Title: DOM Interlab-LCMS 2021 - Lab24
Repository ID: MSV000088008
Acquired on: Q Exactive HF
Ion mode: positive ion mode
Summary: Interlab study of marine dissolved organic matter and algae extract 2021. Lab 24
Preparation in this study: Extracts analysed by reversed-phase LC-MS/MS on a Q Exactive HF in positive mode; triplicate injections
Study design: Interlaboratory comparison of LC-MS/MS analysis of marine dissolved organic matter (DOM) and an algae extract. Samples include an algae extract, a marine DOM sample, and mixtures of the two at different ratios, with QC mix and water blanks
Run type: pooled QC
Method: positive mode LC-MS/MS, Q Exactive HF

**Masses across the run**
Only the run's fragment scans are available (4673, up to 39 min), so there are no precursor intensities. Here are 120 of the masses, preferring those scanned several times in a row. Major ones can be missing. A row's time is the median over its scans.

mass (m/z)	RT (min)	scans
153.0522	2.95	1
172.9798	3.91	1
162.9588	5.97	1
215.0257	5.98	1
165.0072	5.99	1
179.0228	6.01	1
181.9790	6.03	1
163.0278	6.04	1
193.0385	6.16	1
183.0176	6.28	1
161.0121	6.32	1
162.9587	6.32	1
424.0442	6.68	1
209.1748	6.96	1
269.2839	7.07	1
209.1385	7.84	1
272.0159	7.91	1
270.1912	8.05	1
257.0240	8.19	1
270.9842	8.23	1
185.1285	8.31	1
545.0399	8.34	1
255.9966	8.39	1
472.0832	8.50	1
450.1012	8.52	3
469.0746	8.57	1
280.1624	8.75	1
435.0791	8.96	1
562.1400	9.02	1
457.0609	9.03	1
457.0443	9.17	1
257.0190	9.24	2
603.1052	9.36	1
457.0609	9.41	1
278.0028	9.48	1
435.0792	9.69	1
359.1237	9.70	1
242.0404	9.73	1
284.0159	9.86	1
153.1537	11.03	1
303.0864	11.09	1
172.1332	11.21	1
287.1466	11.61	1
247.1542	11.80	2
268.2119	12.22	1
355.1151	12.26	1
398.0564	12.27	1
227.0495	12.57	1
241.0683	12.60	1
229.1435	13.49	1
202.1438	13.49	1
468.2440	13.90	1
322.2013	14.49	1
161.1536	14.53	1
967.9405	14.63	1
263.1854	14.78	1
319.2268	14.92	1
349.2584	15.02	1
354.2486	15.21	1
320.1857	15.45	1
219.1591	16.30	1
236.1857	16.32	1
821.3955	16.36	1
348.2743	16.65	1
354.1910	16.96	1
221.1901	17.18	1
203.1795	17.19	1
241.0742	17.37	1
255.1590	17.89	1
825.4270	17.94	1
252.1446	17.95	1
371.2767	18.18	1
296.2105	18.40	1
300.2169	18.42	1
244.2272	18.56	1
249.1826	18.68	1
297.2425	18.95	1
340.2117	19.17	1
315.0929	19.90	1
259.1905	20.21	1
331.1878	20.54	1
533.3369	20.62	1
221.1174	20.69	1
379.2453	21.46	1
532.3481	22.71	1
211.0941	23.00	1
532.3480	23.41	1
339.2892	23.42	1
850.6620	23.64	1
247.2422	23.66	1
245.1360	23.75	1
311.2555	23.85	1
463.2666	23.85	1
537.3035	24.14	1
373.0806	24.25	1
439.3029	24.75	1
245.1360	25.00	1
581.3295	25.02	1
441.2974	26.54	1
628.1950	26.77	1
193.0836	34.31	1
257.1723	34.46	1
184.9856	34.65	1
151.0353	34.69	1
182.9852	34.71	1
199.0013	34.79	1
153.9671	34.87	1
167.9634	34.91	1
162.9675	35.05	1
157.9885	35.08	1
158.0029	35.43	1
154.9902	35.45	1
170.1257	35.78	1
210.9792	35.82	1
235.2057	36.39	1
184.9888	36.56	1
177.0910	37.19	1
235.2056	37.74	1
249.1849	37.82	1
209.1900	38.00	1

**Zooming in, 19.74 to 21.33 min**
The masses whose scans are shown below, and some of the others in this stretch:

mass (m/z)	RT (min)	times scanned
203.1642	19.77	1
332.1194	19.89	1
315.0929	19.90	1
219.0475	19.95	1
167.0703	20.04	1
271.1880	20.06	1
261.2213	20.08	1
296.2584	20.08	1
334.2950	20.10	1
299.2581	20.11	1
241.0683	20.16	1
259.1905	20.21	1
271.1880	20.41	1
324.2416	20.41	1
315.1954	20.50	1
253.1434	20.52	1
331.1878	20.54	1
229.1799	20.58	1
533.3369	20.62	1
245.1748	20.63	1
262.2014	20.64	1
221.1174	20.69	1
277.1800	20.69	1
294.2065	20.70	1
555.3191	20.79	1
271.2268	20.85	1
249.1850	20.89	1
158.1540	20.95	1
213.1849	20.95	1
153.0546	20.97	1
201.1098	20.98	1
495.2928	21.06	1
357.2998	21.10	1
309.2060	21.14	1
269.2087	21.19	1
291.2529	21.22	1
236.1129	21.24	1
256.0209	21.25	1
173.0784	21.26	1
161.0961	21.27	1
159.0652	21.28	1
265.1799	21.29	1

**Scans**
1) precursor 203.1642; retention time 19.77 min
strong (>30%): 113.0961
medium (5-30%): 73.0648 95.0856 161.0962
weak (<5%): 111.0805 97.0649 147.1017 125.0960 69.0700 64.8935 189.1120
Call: C11H23O3+; most likely C11H22O3 as [M+H]+. No structure assigned. Class: Fatty Acyls.
Fragment ions:
- 113.0961 C7H13O+ (loss of C4H10O2)
- 111.0805 C7H11O+
- 95.0856 C7H11+
- 73.0648 C4H9O+

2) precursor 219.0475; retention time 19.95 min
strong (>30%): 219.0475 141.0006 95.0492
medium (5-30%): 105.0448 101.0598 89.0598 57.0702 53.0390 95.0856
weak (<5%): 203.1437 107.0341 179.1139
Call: Composition C12H11O2S+; not identified further. Class: Benzene and substituted derivatives.
Fragment ions:
- 219.0475 C12H11O2S+ precursor
- 141.0006 C6H5O2S+ (loss of C6H6)
- 95.0492 C6H7O+
- 53.0390 C4H5+

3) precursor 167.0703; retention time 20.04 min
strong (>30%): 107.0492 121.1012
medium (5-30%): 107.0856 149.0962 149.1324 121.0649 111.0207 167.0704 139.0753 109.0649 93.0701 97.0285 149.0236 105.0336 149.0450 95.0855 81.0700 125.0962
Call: C9H11O3+; most likely C9H10O3 as [M+H]+. No structure assigned.
Fragment ions:
- 167.0704 C9H11O3+ precursor
- 139.0753 C8H11O2+ (loss of CO)
- 121.0649 C8H9O+ (loss of CH2O2)
- 109.0649 C7H9O+ (loss of C2H2O2)
- 107.0492 C7H7O+ (loss of C2H4O2)
- 105.0336 C7H5O+ (loss of C2H6O2)
- 97.0285 C5H5O2+ (loss of C4H6O)
- 95.0855 C7H11+ (loss of C2O3)
- 93.0701 C7H9+ (loss of C2H2O3)
- 81.0700 C6H9+ (loss of C3H2O3)

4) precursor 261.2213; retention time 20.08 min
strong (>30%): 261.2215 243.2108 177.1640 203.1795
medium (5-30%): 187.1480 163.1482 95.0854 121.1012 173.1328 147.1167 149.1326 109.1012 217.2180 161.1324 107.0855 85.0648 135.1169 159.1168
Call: Composition C18H29O+; not identified further.
Fragment ions:
- 261.2215 C18H29O+ precursor
- 243.2108 C18H27+ (loss of H2O)
- 203.1795 C15H23+ (loss of C3H6O)
- 187.1480 C14H19+ (loss of C4H10O)
- 177.1640 C13H21+ (loss of C5H8O)
- 173.1328 C13H17+ (loss of C5H12O)
- 163.1482 C12H19+ (loss of C6H10O)
- 161.1324 C12H17+
- 159.1168 C12H15+
- 149.1326 C11H17+
- 147.1167 C11H15+
- 135.1169 C10H15+
- 121.1012 C9H13+
- 109.1012 C8H13+
- 107.0855 C8H11+
- 95.0854 C7H11+
- 85.0648 C5H9O+

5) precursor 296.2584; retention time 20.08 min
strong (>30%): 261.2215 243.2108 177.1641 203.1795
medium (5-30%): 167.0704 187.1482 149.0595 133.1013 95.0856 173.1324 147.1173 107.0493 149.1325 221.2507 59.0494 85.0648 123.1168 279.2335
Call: C18H34NO2+; most likely C18H30O2 as [M+NH4]+. No structure assigned.
Fragment ions:
- 261.2215 C18H29O+ (loss of H2O + NH3)
- 243.2108 C18H27+ (loss of 2 H2O + NH3)
- 203.1795 C15H23+
- 177.1641 C13H21+
- 149.1325 C11H17+
- 147.1173 C11H15+
- 133.1013 C10H13+
- 123.1168 C9H15+
- 107.0493 C7H7O+
- 95.0856 C7H11+
- 85.0648 C5H9O+
- 59.0494 C3H7O+

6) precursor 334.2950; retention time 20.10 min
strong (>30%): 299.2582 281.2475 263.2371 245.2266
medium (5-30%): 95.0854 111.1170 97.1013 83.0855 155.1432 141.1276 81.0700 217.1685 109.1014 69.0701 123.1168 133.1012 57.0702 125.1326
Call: [M+NH4]+ of C18H36O4; probably 9,10-Dihydroxystearic acid, CCCCCCCCC(O)C(O)CCCCCCCC(=O)O or a near isomer. Class: Fatty Acyls.
Structure candidates for C18H36O4 [M+NH4]+, most likely first:
- 9,10-Dihydroxystearic acid, CCCCCCCCC(O)C(O)CCCCCCCC(=O)O 0.47
- 9,18-dihydroxyoctadecanoic acid, O=C(O)CCCCCCCC(O)CCCCCCCCCO 0.05
- 10,11-dihydroxy stearic acid, CCCCCCCC(O)C(O)CCCCCCCCC(=O)O 0.04
- 10,18-dihydroxyoctadecanoic acid, O=C(O)CCCCCCCCC(O)CCCCCCCCO 0.04
- 8,10-dihydroxyoctadecanoic acid, CCCCCCCCC(O)CC(O)CCCCCCC(=O)O 0.03
- none of these 0.37
Fragment ions:
- 299.2582 C18H35O3+ (loss of H2O + NH3)
- 281.2475 C18H33O2+ (loss of 2 H2O + NH3)
- 263.2371 C18H31O+
- 245.2266 C18H29+
- 155.1432 C10H19O+
- 141.1276 C9H17O+
- 133.1012 C10H13+
- 125.1326 C9H17+
- 123.1168 C9H15+
- 111.1170 C8H15+
- 109.1014 C8H13+
- 97.1013 C7H13+
- 95.0854 C7H11+
- 83.0855 C6H11+
- 81.0700 C6H9+
- 69.0701 C5H9+
- 57.0702 C4H9+

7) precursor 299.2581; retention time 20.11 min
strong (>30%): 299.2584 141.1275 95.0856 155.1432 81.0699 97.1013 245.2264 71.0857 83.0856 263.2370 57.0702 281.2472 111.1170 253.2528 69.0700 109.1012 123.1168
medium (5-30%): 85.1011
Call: Elutes with scan 6, and together they fit one molecule, C18H36O4, as [M+NH4]+ there and [M+H-H2O]+ here. That would make the ion C18H35O3+.
Fragment ions:
- 299.2584 C18H35O3+ precursor
- 281.2472 C18H33O2+ (loss of H2O)
- 263.2370 C18H31O+ (loss of 2 H2O)
- 253.2528 C17H33O+ (loss of CH2O2)
- 245.2264 C18H29+ (loss of 3 H2O)
- 155.1432 C10H19O+
- 141.1275 C9H17O+
- 123.1168 C9H15+
- 111.1170 C8H15+
- 109.1012 C8H13+
- 97.1013 C7H13+
- 95.0856 C7H11+
- 85.1011 C6H13+
- 83.0856 C6H11+
- 81.0699 C6H9+
- 71.0857 C5H11+
- 69.0700 C5H9+
- 57.0702 C4H9+

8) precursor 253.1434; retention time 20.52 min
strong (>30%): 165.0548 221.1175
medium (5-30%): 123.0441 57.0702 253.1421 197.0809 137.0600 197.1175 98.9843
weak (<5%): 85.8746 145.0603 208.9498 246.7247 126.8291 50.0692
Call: C14H21O4+; most likely C14H20O4 as [M+H]+. No structure assigned.
Fragment ions:
- 253.1421 C14H21O4+ precursor
- 221.1175 C13H17O3+ (loss of CH4O)
- 197.1175 C11H17O3+ (loss of C3H4O)
- 197.0809 C10H13O4+ (loss of C4H8)
- 165.0548 C9H9O3+ (loss of C5H12O)
- 137.0600 C8H9O2+
- 123.0441 C7H7O2+
- 57.0702 C4H9+

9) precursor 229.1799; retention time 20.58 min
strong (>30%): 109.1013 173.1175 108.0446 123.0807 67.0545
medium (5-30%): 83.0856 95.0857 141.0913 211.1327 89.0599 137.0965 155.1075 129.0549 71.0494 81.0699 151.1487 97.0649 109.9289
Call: C13H25O3+; most likely C13H24O3 as [M+H]+. No structure assigned.
Fragment ions:
- 173.1175 C9H17O3+ (loss of C4H8)
- 155.1075 C9H15O2+ (loss of C4H10O)
- 151.1487 C11H19+ (loss of C2H6O3)
- 141.0913 C8H13O2+ (loss of C5H12O)
- 129.0549 C6H9O3+
- 123.0807 C8H11O+
- 109.1013 C8H13+
- 97.0649 C6H9O+
- 95.0857 C7H11+
- 83.0856 C6H11+
- 81.0699 C6H9+
- 71.0494 C4H7O+
- 67.0545 C5H7+

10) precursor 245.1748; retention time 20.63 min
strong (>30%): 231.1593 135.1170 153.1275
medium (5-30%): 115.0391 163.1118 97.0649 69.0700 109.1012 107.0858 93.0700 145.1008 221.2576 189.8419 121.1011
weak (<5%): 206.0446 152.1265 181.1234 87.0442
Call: C13H25O4+; most likely C13H24O4 as [M+H]+. No structure assigned. Class: Fatty Acyls.
Structure candidates for C13H24O4 [M+H]+, most likely first:
- Dimethyl undecanedioate, COC(=O)CCCCCCCCCC(=O)OC 0.14
- 12-methoxy-12-oxododecanoic acid, COC(=O)CCCCCCCCCCC(=O)O 0.04
- none of these 0.82
Fragment ions:
- 231.1593 C12H23O4+ (loss of CH2)
- 181.1234 C11H17O2+
- 163.1118 C11H15O+
- 153.1275 C10H17O+ (loss of C3H8O3)
- 145.1008 C11H13+
- 135.1170 C10H15+
- 121.1011 C9H13+
- 115.0391 C5H7O3+
- 109.1012 C8H13+
- 107.0858 C8H11+
- 97.0649 C6H9O+
- 93.0700 C7H9+
- 87.0442 C4H7O2+
- 69.0700 C5H9+

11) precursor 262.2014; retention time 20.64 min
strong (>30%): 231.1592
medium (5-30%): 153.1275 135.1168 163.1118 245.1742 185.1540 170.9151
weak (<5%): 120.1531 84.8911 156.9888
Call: Composition C13H28NO4+; not identified further.
Fragment ions:
- 245.1742 C13H25O4+ (loss of NH3)
- 231.1592 C12H23O4+ (loss of CH5N)
- 185.1540 C11H21O2+ (loss of C2H7NO2)
- 163.1118 C11H15O+
- 153.1275 C10H17O+
- 135.1168 C10H15+

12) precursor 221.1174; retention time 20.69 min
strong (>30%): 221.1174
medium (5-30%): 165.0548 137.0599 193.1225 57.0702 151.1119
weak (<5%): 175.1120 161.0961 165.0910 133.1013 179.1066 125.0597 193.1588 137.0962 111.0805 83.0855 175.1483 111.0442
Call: Composition C13H17O3+; not identified further.
Fragment ions:
- 221.1174 C13H17O3+ precursor
- 193.1225 C12H17O2+ (loss of CO)
- 179.1066 C11H15O2+ (loss of C2H2O)
- 175.1120 C12H15O+ (loss of CH2O2)
- 165.0910 C10H13O2+ (loss of C3H4O)
- 165.0548 C9H9O3+ (loss of C4H8)
- 161.0961 C11H13O+ (loss of C2H4O2)
- 151.1119 C10H15O+ (loss of C3H2O2)
- 137.0962 C9H13O+ (loss of C4H4O2)
- 137.0599 C8H9O2+ (loss of C5H8O)
- 133.1013 C10H13+ (loss of C3H4O3)
- 125.0597 C7H9O2+ (loss of C6H8O)
- 111.0805 C7H11O+
- 111.0442 C6H7O2+
- 83.0855 C6H11+
- 57.0702 C4H9+

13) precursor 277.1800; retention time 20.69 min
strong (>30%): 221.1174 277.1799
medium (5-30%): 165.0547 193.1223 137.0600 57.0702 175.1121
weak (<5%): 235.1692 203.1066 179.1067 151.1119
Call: Composition C17H25O3+; not identified further.
Fragment ions:
- 277.1799 C17H25O3+ precursor
- 221.1174 C13H17O3+ (loss of C4H8)
- 193.1223 C12H17O2+ (loss of C5H8O)
- 175.1121 C12H15O+
- 165.0547 C9H9O3+
- 137.0600 C8H9O2+
- 57.0702 C4H9+

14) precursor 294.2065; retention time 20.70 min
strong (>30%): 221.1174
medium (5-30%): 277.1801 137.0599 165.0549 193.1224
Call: Composition C17H28NO3+; not identified further.
Fragment ions:
- 277.1801 C17H25O3+ (loss of NH3)
- 221.1174 C13H17O3+ (loss of C4H11N)
- 193.1224 C12H17O2+
- 165.0549 C9H9O3+
- 137.0599 C8H9O2+

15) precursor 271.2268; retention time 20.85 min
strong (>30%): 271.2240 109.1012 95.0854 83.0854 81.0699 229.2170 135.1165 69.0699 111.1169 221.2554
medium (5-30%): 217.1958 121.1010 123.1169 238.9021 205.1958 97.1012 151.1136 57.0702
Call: Composition C16H31O3+; not identified further.
Fragment ions:
- 271.2240 C16H31O3+ precursor
- 229.2170 C14H29O2+ (loss of C2H2O)
- 217.1958 C16H25+ (loss of 3 H2O)
- 205.1958 C15H25+
- 135.1165 C10H15+
- 123.1169 C9H15+
- 121.1010 C9H13+
- 111.1169 C8H15+
- 109.1012 C8H13+
- 97.1012 C7H13+
- 95.0854 C7H11+
- 83.0854 C6H11+
- 81.0699 C6H9+
- 69.0699 C5H9+
- 57.0702 C4H9+

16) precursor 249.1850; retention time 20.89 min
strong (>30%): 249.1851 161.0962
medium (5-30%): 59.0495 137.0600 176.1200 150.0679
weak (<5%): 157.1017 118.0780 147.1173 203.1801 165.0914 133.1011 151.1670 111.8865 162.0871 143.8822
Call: Composition C16H25O2+; not identified further.
Fragment ions:
- 249.1851 C16H25O2+ precursor
- 203.1801 C15H23+ (loss of CH2O2)
- 176.1200 C12H16O+•
- 165.0914 C10H13O2+ (loss of C6H12)
- 161.0962 C11H13O+ (loss of C5H12O)
- 147.1173 C11H15+
- 137.0600 C8H9O2+
- 133.1011 C10H13+
- 59.0495 C3H7O+

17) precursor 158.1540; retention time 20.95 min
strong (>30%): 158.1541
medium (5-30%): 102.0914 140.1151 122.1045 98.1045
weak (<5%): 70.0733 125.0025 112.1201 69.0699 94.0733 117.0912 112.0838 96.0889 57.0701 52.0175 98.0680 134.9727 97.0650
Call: Tentative composition C9H20NO+.

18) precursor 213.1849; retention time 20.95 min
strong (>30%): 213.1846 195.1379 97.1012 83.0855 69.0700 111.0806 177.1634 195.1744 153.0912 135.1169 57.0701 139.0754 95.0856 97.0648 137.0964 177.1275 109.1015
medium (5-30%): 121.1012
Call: C13H25O2+; most likely C13H24O2 as [M+H]+. No structure assigned.
Fragment ions:
- 213.1846 C13H25O2+ precursor
- 195.1744 C13H23O+ (loss of H2O)
- 177.1634 C13H21+ (loss of 2 H2O)
- 135.1169 C10H15+
- 111.0806 C7H11O+
- 109.1015 C8H13+
- 97.1012 C7H13+
- 97.0648 C6H9O+
- 95.0856 C7H11+
- 83.0855 C6H11+
- 69.0700 C5H9+
- 57.0701 C4H9+

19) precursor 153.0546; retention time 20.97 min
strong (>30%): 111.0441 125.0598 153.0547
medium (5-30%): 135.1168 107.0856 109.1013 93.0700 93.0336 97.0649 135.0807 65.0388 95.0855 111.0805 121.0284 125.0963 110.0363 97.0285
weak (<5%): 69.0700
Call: C8H9O3+; most likely C8H8O3 as [M+H]+. No structure assigned.
Fragment ions:
- 153.0547 C8H9O3+ precursor
- 125.0598 C7H9O2+ (loss of CO)
- 121.0284 C7H5O2+ (loss of CH4O)
- 111.0441 C6H7O2+ (loss of C2H2O)
- 97.0649 C6H9O+ (loss of C2O2)
- 97.0285 C5H5O2+ (loss of C3H4O)
- 93.0336 C6H5O+ (loss of C2H4O2)
- 69.0700 C5H9+ (loss of C3O3)
- 65.0388 C5H5+ (loss of C3H4O3)

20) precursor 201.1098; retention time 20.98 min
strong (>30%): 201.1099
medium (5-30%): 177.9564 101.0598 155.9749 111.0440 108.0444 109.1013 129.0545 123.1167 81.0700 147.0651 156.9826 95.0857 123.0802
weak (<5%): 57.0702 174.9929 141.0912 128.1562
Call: The ion at 101.0598 would be the monomer if this is a proton-bound dimer. Small ions: 129.0545 C6H9O3+, 57.0702 C4H9+.

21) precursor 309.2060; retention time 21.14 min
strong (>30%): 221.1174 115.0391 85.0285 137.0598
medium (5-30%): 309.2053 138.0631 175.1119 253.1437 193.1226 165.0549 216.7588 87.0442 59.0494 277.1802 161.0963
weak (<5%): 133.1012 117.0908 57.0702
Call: Composition C18H29O4+; not identified further.
Fragment ions:
- 309.2053 C18H29O4+ precursor
- 277.1802 C17H25O3+ (loss of CH4O)
- 253.1437 C14H21O4+ (loss of C4H8)
- 221.1174 C13H17O3+ (loss of C5H12O)
- 193.1226 C12H17O2+
- 175.1119 C12H15O+
- 165.0549 C9H9O3+
- 161.0963 C11H13O+
- 137.0598 C8H9O2+
- 133.1012 C10H13+
- 117.0908 C6H13O2+
- 115.0391 C5H7O3+
- 87.0442 C4H7O2+
- 85.0285 C4H5O2+
- 59.0494 C3H7O+

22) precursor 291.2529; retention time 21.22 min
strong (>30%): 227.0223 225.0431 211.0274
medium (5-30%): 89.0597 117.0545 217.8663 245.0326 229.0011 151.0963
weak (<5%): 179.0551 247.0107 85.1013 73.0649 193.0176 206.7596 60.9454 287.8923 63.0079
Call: Composition C16H35O4+; not identified further. A better scan would help confirm this. Much of the strong signal is not assigned to this ion.

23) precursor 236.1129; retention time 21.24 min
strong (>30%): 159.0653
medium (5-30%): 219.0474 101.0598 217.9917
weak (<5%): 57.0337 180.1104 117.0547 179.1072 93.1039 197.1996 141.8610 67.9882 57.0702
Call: [M+NH4]+ of C9H14O6, probably triacetin, CC(=O)OCC(COC(C)=O)OC(C)=O.
Structure candidates for C9H14O6 [M+NH4]+, most likely first:
- triacetin, CC(=O)OCC(COC(C)=O)OC(C)=O 0.78
- 1,1-diacetyloxypropan-2-yl acetate, CC(=O)OC(C)C(OC(C)=O)OC(C)=O 0.08
- none of these 0.14
Fragment ions:
- 159.0653 C7H11O4+ (loss of C2H7NO2)
- 101.0598 C5H9O2+
- 57.0337 C3H5O+

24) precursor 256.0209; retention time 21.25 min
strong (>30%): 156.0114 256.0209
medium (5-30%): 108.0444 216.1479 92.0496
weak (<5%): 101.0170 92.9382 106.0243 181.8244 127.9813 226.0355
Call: [M+H]+ of C9H9N3O2S2; best candidate, uncertain: Sulfathiazole, Nc1ccc(S(=O)(=O)Nc2nccs2)cc1.
Structure candidates for C9H9N3O2S2 [M+H]+, most likely first:
- Sulfathiazole, Nc1ccc(S(=O)(=O)Nc2nccs2)cc1 0.67
- none of these 0.33
Fragment ions:
- 256.0209 C9H10N3O2S2+ precursor
- 156.0114 C6H6NO2S+
- 108.0444 C6H6NO+
- 101.0170 C3H5N2S+
- 92.0496 C6H6N+

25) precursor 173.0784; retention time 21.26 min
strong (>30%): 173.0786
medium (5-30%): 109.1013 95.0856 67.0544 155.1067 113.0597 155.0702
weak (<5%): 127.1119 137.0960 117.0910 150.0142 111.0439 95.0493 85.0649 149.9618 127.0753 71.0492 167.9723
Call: C6H14NaO4+; most likely C6H14O4 as [M+Na]+. No structure assigned.

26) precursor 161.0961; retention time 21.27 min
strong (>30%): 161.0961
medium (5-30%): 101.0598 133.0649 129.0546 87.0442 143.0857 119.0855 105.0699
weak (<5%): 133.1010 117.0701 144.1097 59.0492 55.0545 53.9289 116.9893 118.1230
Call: Composition C11H13O+; not identified further.

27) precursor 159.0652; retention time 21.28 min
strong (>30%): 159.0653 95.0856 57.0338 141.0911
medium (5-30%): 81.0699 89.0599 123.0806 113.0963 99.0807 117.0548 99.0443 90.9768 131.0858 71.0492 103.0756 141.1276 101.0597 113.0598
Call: Composition C7H11O4+; not identified further. May be an in-source fragment.
Fragment ions:
- 159.0653 C7H11O4+ precursor
- 117.0548 C5H9O3+ (loss of C2H2O)
- 113.0598 C6H9O2+ (loss of CH2O2)
- 103.0756 C5H11O2+ (loss of C2O2)
- 101.0597 C5H9O2+ (loss of C2H2O2)
- 99.0443 C5H7O2+ (loss of C2H4O2)
- 89.0599 C4H9O2+ (loss of C3H2O2)
- 81.0699 C6H9+ (loss of CH2O4)
- 71.0492 C4H7O+ (loss of C3H4O3)
- 57.0338 C3H5O+

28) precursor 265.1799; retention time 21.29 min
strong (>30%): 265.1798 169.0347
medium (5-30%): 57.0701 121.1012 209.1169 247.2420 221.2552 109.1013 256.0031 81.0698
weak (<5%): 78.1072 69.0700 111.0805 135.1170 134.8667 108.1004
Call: Tentative composition C16H25O3+.

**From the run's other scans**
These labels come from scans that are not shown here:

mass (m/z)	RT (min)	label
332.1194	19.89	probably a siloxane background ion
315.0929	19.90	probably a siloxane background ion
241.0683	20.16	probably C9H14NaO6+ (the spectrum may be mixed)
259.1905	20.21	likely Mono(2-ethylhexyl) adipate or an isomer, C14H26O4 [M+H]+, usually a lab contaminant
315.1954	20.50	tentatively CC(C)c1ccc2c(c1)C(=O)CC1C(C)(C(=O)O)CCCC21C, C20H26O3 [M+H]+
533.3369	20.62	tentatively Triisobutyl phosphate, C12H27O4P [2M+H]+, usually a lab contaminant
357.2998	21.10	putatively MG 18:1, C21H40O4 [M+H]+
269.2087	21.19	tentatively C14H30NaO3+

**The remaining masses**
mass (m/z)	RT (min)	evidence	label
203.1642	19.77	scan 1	probably C11H22O3 [M+H]+
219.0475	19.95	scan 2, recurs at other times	C12H11O2S+ (perhaps background, or a peak's tail)
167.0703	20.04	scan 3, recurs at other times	probably C9H10O3 [M+H]+ (perhaps background, or a peak's tail)
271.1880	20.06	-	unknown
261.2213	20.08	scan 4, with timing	probably [M+H-H2O]+ of the molecule that gives 296.2584 (C18H30O2)
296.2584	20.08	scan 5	probably C18H30O2 [M+NH4]+
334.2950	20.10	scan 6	likely 9,10-Dihydroxystearic acid or an isomer, C18H36O4 [M+NH4]+
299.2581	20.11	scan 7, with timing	probably [M+H-H2O]+ of the molecule that gives 334.2950 (likely 9,10-Dihydroxystearic acid or an isomer)
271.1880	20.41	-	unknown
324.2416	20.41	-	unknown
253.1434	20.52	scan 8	probably C14H20O4 [M+H]+
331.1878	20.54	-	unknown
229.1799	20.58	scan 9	probably C13H24O3 [M+H]+
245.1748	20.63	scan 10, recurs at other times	probably C13H24O4 [M+H]+ (perhaps background, or a peak's tail)
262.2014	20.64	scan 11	C13H28NO4+
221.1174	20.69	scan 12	C13H17O3+
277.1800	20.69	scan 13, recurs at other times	C17H25O3+ (perhaps background, or a peak's tail)
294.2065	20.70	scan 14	C17H28NO3+
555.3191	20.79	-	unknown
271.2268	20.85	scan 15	C16H31O3+
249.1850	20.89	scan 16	C16H25O2+
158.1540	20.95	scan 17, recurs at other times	tentatively C9H20NO+ (perhaps background, or a peak's tail)
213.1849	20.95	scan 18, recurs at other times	probably C13H24O2 [M+H]+ (perhaps background, or a peak's tail)
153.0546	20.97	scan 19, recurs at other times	probably C8H8O3 [M+H]+ (perhaps background, or a peak's tail)
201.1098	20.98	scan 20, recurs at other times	unknown (perhaps background, or a peak's tail)
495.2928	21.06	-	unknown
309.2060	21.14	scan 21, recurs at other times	C18H29O4+ (perhaps background, or a peak's tail)
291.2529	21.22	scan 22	probably C16H35O4+ (the spectrum may be mixed)
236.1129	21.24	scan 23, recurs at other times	likely triacetin, C9H14O6 [M+NH4]+ (perhaps background, or a peak's tail)
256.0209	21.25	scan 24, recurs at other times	tentatively Sulfathiazole, C9H9N3O2S2 [M+H]+, often an added standard (perhaps background, or a peak's tail)
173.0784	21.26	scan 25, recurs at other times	probably C6H14O4 [M+Na]+ (perhaps background, or a peak's tail)
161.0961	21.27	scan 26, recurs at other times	probably C11H13O+ (perhaps background, or a peak's tail)
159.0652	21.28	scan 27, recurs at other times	C7H11O4+ (perhaps background, or a peak's tail)
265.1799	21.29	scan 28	tentatively C16H25O3+

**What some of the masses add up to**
- At 20.08 min, 2 masses probably come from one molecule, C18H30O2: 296.2584 [M+NH4]+ and 261.2213 [M+H-H2O]+.
- At 20.10 min, 2 masses probably come from one molecule, likely 9,10-Dihydroxystearic acid or an isomer (C18H36O4): 334.2950 [M+NH4]+ and 299.2581 [M+H-H2O]+.